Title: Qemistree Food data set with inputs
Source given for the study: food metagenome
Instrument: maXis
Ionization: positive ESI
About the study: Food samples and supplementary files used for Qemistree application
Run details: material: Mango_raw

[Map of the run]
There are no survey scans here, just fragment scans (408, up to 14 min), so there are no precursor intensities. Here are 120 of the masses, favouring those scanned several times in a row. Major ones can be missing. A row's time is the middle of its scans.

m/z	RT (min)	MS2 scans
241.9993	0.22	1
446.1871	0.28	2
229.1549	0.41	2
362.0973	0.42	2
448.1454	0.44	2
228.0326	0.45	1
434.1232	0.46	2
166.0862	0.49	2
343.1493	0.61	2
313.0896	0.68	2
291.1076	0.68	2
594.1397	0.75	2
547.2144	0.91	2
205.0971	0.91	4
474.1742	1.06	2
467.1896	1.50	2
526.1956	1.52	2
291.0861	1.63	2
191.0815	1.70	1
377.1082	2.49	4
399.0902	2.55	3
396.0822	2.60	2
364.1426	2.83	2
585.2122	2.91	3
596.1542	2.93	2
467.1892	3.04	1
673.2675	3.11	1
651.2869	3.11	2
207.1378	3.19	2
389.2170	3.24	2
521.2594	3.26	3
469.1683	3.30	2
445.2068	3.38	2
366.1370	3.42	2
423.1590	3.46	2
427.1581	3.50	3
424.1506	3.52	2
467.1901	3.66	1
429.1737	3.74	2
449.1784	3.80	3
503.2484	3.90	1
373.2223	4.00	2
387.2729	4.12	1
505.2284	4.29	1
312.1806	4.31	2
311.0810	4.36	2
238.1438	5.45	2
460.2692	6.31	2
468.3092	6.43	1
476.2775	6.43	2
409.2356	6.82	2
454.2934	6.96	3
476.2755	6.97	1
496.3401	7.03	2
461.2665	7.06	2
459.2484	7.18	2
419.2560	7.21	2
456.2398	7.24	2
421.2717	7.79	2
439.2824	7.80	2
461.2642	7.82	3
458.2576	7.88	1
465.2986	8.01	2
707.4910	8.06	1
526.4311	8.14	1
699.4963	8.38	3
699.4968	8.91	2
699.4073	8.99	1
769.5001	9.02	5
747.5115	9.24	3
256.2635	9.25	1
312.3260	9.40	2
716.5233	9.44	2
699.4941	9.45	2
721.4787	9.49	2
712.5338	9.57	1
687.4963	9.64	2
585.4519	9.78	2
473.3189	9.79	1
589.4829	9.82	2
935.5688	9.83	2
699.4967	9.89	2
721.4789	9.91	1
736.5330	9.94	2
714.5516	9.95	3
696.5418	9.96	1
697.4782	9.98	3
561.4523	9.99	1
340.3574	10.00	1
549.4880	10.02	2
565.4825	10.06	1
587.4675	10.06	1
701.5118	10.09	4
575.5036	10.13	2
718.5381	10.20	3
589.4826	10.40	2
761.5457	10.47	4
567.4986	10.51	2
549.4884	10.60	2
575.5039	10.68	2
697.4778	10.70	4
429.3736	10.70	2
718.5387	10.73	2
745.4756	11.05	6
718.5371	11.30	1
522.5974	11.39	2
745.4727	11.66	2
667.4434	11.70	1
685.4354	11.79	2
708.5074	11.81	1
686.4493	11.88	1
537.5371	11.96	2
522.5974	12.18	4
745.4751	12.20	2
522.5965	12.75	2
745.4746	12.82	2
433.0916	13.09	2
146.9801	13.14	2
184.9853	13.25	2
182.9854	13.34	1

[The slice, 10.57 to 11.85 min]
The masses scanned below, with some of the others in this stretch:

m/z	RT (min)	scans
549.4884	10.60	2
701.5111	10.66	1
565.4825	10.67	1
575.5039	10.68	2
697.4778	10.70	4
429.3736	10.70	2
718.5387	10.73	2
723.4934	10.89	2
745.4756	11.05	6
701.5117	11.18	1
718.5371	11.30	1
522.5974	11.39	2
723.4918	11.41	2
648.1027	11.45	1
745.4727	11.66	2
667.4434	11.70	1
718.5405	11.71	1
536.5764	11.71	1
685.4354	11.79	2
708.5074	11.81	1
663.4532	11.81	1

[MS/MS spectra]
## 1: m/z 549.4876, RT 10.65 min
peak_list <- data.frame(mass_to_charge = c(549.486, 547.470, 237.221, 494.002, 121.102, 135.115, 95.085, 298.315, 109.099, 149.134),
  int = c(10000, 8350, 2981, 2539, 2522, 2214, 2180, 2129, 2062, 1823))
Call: Ion formula probably C35H65O4+.

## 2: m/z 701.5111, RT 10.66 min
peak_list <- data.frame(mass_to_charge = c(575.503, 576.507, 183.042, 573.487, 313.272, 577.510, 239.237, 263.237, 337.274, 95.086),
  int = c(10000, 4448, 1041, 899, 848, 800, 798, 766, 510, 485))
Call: Ion C39H74O8P+, likely [M+H]+ of C39H73O8P; structure open. Likely class: Glycerophospholipids.
Fragment ions:
95.086 C7H11+
183.042 C5H12O5P+
239.237 C16H31O+
263.237 C18H31O+
337.274 C21H37O3+
573.487 C37H65O4+
575.503 C37H67O4+

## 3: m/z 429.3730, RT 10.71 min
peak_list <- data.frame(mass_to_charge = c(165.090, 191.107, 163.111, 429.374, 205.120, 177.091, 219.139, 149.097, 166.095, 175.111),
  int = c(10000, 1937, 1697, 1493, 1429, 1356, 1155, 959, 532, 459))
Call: Composition C29H49O2+; not identified further. Likely class: Prenol lipids. A better scan would help confirm this.
Fragment ions:
149.097 C10H13O+
163.111 C11H15O+
165.090 C10H13O2+
177.091 C11H13O2+
191.107 C12H15O2+
429.374 C29H49O2+ (precursor)

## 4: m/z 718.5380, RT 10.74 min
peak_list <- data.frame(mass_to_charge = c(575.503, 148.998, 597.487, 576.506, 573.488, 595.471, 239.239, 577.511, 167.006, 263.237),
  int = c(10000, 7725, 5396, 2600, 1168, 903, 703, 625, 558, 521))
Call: Appears at about the same time as scan 2, and the two masses fit one molecule, C39H73O8P, as [M+H]+ there and [M+NH4]+ here. 1-palmitoyl-2-linoleoyl-glycero-3-phosphoethanol, CCCCCC=CCC=CCCCCCCCC(=O)OC(COC(=O)CCCCCCCCCCCCCCC)COP(=O)(O)OCC or a close isomer (C39H73O8P, [M+NH4]+). Likely class: Glycerophospholipids.
Fragment ions:
263.237 C18H31O+
573.488 C37H65O4+
575.503 C37H67O4+
595.471 C32H68O7P+
597.487 C32H70O7P+
Possible structures for C39H73O8P [M+NH4]+ (probability):
1-palmitoyl-2-linoleoyl-glycero-3-phosphoethanol, CCCCCC=CCC=CCCCCCCCC(=O)OC(COC(=O)CCCCCCCCCCCCCCC)COP(=O)(O)OCC 0.35
CCCCCC=CCC=CCCCCCCCC(=O)OCC(COP(=O)(O)OCC)OC(=O)CCCCCCCCCCCCCCC 0.08
none of these 0.57

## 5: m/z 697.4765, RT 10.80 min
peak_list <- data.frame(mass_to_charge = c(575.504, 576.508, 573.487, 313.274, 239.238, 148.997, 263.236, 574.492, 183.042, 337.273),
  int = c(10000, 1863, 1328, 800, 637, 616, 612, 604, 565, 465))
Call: Tentative formulas, best first: C34H70N2O10P+, score 0.27.

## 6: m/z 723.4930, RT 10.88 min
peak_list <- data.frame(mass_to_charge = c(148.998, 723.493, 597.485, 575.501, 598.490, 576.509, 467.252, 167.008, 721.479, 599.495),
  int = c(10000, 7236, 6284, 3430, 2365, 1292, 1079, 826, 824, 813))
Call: Tentatively CCCCCC=CCC=CCCCCCCCC(=O)OCC(COP(=O)(O)OCC)OC(=O)CCCCCCCCCCCCCCC or a related isomer (C39H73O8P, [M+Na]+). Likely class: Glycerophospholipids.
Fragment ions:
148.998 C2H7NaO4P+
167.008 C2H9NaO5P+
467.252 C23H41NaO6P+
723.493 C39H73NaO8P+ (precursor)

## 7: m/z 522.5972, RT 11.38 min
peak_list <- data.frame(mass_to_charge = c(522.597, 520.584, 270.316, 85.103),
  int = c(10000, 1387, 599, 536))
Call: Composition C36H76N+; not identified further.

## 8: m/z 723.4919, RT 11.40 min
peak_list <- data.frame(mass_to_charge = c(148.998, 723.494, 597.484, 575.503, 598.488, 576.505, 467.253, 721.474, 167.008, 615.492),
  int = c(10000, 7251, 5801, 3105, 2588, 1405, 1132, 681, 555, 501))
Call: Tentatively CCCCCC=CCC=CCCCCCCCC(=O)OCC(COP(=O)(O)OCC)OC(=O)CCCCCCCCCCCCCCC or a related isomer (C39H73O8P, [M+Na]+). Likely class: Glycerophospholipids.
Fragment ions:
148.998 C2H7NaO4P+
167.008 C2H9NaO5P+
467.253 C23H41NaO6P+
723.494 C39H73NaO8P+ (precursor)

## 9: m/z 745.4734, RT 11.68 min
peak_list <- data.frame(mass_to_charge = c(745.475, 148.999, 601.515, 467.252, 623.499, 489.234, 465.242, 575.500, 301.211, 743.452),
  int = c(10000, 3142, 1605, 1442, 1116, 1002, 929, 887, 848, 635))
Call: Tentative formulas, best first: C36H71N2NaO10P+, score 0.10.

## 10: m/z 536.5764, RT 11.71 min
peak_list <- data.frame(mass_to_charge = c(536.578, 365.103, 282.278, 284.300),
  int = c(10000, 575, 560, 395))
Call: Ion C36H74NO+, likely [M+H]+ of C36H73NO; structure open.

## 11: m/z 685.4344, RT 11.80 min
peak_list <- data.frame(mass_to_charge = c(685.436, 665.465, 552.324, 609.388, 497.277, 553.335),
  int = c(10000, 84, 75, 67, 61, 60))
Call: Ion formula probably C42H63NaO4P+. This ion alone may not settle the call.

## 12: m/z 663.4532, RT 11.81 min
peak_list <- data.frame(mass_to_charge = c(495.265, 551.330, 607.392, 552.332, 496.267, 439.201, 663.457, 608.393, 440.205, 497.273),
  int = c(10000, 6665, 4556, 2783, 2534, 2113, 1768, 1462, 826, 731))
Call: [M+H]+ of Tris(2,4-di-tert-butylphenyl)phosphate (C42H63O4P); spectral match. CC(C)(C)c1ccc(OP(=O)(Oc2ccc(C(C)(C)C)cc2C(C)(C)C)Oc2ccc(C(C)(C)C)cc2C(C)(C)C)c(C(C)(C)C)c1.
Fragment ions:
495.265 C30H40O4P+
551.330 C34H48O4P+
607.392 C38H56O4P+ (loss of C4H8)
663.457 C42H64O4P+ (precursor)

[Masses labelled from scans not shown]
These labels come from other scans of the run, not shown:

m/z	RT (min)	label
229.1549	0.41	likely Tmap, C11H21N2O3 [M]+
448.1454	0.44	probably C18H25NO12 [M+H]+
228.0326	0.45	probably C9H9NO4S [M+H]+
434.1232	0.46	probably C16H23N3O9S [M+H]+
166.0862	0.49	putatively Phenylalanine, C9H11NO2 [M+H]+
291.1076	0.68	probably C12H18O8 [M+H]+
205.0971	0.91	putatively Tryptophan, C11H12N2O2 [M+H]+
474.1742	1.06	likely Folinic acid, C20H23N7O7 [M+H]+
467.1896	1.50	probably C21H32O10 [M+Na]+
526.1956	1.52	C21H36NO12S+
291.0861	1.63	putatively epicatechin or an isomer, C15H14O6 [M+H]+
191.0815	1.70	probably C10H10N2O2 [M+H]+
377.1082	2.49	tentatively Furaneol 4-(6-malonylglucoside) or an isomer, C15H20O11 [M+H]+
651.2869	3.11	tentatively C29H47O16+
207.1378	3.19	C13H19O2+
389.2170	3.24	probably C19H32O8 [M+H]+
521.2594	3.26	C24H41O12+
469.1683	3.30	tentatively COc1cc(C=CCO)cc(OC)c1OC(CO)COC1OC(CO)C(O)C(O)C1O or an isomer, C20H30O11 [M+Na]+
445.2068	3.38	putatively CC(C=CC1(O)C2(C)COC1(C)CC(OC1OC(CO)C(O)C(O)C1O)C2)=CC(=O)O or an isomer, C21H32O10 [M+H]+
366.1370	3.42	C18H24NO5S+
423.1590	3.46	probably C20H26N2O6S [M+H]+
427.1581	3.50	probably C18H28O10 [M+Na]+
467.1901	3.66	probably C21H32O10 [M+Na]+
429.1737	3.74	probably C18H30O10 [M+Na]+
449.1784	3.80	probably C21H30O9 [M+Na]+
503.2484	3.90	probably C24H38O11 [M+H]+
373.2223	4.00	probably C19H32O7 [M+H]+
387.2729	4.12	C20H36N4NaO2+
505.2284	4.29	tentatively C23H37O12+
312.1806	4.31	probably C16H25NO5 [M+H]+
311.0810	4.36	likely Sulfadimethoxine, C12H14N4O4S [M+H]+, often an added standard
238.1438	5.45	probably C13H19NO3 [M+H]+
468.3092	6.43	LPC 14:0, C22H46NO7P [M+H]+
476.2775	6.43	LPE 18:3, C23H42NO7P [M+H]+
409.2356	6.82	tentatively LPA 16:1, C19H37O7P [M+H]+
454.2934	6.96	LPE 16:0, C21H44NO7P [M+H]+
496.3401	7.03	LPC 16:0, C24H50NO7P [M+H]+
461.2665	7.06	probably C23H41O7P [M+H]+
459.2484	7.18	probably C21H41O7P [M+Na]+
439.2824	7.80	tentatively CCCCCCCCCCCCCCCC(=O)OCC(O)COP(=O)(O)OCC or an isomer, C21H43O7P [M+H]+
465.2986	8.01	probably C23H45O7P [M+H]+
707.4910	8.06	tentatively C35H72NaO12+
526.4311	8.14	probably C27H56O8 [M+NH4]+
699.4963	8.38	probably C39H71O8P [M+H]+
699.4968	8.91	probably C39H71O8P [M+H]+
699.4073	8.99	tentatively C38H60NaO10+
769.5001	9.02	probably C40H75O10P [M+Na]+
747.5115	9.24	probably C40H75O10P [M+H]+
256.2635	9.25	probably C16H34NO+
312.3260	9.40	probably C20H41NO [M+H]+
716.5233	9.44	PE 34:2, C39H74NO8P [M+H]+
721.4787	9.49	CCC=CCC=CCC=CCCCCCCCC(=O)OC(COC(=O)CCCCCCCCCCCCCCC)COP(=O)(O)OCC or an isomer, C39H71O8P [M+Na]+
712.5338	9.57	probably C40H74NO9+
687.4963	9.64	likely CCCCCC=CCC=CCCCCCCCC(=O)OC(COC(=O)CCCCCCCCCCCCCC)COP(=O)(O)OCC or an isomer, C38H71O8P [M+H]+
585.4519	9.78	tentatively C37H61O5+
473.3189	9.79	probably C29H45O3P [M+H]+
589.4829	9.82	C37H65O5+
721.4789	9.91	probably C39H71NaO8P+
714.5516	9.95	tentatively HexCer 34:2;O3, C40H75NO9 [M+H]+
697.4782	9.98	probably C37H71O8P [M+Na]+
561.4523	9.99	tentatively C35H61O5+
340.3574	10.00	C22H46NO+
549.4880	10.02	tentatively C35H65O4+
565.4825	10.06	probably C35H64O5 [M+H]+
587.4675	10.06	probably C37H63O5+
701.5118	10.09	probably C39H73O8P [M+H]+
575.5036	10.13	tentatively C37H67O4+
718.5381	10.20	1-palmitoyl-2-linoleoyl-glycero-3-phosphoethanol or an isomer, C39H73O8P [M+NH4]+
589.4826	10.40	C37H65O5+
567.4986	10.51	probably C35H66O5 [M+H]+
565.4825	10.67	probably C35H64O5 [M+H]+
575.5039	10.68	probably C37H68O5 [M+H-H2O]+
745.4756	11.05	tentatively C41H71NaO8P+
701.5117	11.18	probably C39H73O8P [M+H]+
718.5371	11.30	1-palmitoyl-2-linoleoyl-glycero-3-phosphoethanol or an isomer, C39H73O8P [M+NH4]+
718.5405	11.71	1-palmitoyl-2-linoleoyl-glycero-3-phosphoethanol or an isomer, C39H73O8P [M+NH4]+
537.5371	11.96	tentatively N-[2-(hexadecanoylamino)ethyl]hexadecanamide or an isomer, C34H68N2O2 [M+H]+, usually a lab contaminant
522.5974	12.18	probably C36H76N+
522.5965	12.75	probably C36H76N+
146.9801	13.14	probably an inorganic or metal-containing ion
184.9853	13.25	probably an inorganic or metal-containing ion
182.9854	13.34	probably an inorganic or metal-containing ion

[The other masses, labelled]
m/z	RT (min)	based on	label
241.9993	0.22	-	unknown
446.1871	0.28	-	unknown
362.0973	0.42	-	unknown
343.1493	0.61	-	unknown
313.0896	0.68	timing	probably [M+Na]+ of the molecule that gives 291.1076 (C12H18O8)
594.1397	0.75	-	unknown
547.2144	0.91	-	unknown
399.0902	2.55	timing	probably [M+Na]+ of the molecule that gives 377.1082 (tentatively Furaneol 4-(6-malonylglucoside) or an isomer)
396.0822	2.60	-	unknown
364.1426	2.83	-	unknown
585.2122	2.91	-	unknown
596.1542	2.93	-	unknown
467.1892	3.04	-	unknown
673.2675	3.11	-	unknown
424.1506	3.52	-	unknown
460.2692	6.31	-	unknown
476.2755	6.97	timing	probably [M+Na]+ of the molecule that gives 454.2934 (LPE 16:0)
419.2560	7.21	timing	probably [M+H-H2O]+ of the molecule that gives 459.2484 (C21H41O7P)
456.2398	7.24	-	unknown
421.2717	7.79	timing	probably [M+H-H2O]+ of the molecule that gives 439.2824 (tentatively CCCCCCCCCCCCCCCC(=O)OCC(O)COP(=O)(O)OCC or an isomer)
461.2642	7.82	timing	probably [M+Na]+ of the molecule that gives 439.2824 (tentatively CCCCCCCCCCCCCCCC(=O)OCC(O)COP(=O)(O)OCC or an isomer)
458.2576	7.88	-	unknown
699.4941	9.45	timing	probably [M+H]+ of the molecule that gives 721.4787 (C39H71O8P)
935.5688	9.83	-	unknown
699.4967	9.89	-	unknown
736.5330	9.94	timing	probably [M+Na]+ of the molecule that gives 714.5516 (tentatively HexCer 34:2;O3)
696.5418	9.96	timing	probably [M+H-H2O]+ of the molecule that gives 714.5516 (tentatively HexCer 34:2;O3)
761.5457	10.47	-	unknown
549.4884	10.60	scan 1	tentatively C35H65O4+
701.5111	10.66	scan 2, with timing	probably [M+H]+ of the molecule that gives 718.5387 (C39H73O8P)
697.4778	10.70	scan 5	unknown
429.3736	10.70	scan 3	probably C29H49O2+
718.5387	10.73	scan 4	1-palmitoyl-2-linoleoyl-glycero-3-phosphoethanol or an isomer, C39H73O8P [M+NH4]+
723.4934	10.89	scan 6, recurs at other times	tentatively CCCCCC=CCC=CCCCCCCCC(=O)OCC(COP(=O)(O)OCC)OC(=O)CCCCCCCCCCCCCCC or an isomer, C39H73O8P [M+Na]+ (perhaps background, or a peak's tail)
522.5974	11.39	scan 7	probably C36H76N+
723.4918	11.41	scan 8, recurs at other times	tentatively CCCCCC=CCC=CCCCCCCCC(=O)OCC(COP(=O)(O)OCC)OC(=O)CCCCCCCCCCCCCCC or an isomer, C39H73O8P [M+Na]+ (perhaps background, or a peak's tail)
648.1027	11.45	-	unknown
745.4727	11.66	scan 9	unknown
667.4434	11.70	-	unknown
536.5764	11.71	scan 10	probably C36H73NO [M+H]+
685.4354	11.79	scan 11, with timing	probably [M+Na]+ of the molecule that gives 663.4532 (putatively Tris(2,4-di-tert-butylphenyl)phosphate), usually a lab contaminant
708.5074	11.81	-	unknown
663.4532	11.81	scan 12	putatively Tris(2,4-di-tert-butylphenyl)phosphate, C42H63O4P [M+H]+, usually a lab contaminant
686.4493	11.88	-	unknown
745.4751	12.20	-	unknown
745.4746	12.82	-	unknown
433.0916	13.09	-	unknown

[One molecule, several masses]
- At 0.68 min, 2 masses probably come from one molecule, C12H18O8: 291.1076 [M+H]+ and 313.0896 [M+Na]+.
- At 2.49 min, 2 masses probably come from one molecule, tentatively Furaneol 4-(6-malonylglucoside) or an isomer (C15H20O11): 377.1082 [M+H]+ and 399.0902 [M+Na]+.
- At 6.96 min, 2 masses probably come from one molecule, LPE 16:0 (C21H44NO7P): 454.2934 [M+H]+ and 476.2755 [M+Na]+.
- At 7.18 min, 2 masses probably come from one molecule, C21H41O7P: 459.2484 [M+Na]+ and 419.2560 [M+H-H2O]+.
- At 7.80 min, 3 masses probably come from one molecule, tentatively CCCCCCCCCCCCCCCC(=O)OCC(O)COP(=O)(O)OCC or an isomer (C21H43O7P): 439.2824 [M+H]+, 461.2642 [M+Na]+ and 421.2717 [M+H-H2O]+.
- At 9.49 min, 2 masses probably come from one molecule, CCC=CCC=CCC=CCCCCCCCC(=O)OC(COC(=O)CCCCCCCCCCCCCCC)COP(=O)(O)OCC or an isomer (C39H71O8P): 721.4787 [M+Na]+ and 699.4941 [M+H]+.
- At 9.95 min, 3 masses probably come from one molecule, tentatively HexCer 34:2;O3 (C40H75NO9): 714.5516 [M+H]+, 736.5330 [M+Na]+ and 696.5418 [M+H-H2O]+.
- At 10.73 min, 2 masses probably come from one molecule, 1-palmitoyl-2-linoleoyl-glycero-3-phosphoethanol or an isomer (C39H73O8P): 718.5387 [M+NH4]+ and 701.5111 [M+H]+.
- At 11.81 min, 2 masses probably come from one molecule, putatively Tris(2,4-di-tert-butylphenyl)phosphate (C42H63O4P), usually a lab contaminant: 663.4532 [M+H]+ and 685.4354 [M+Na]+.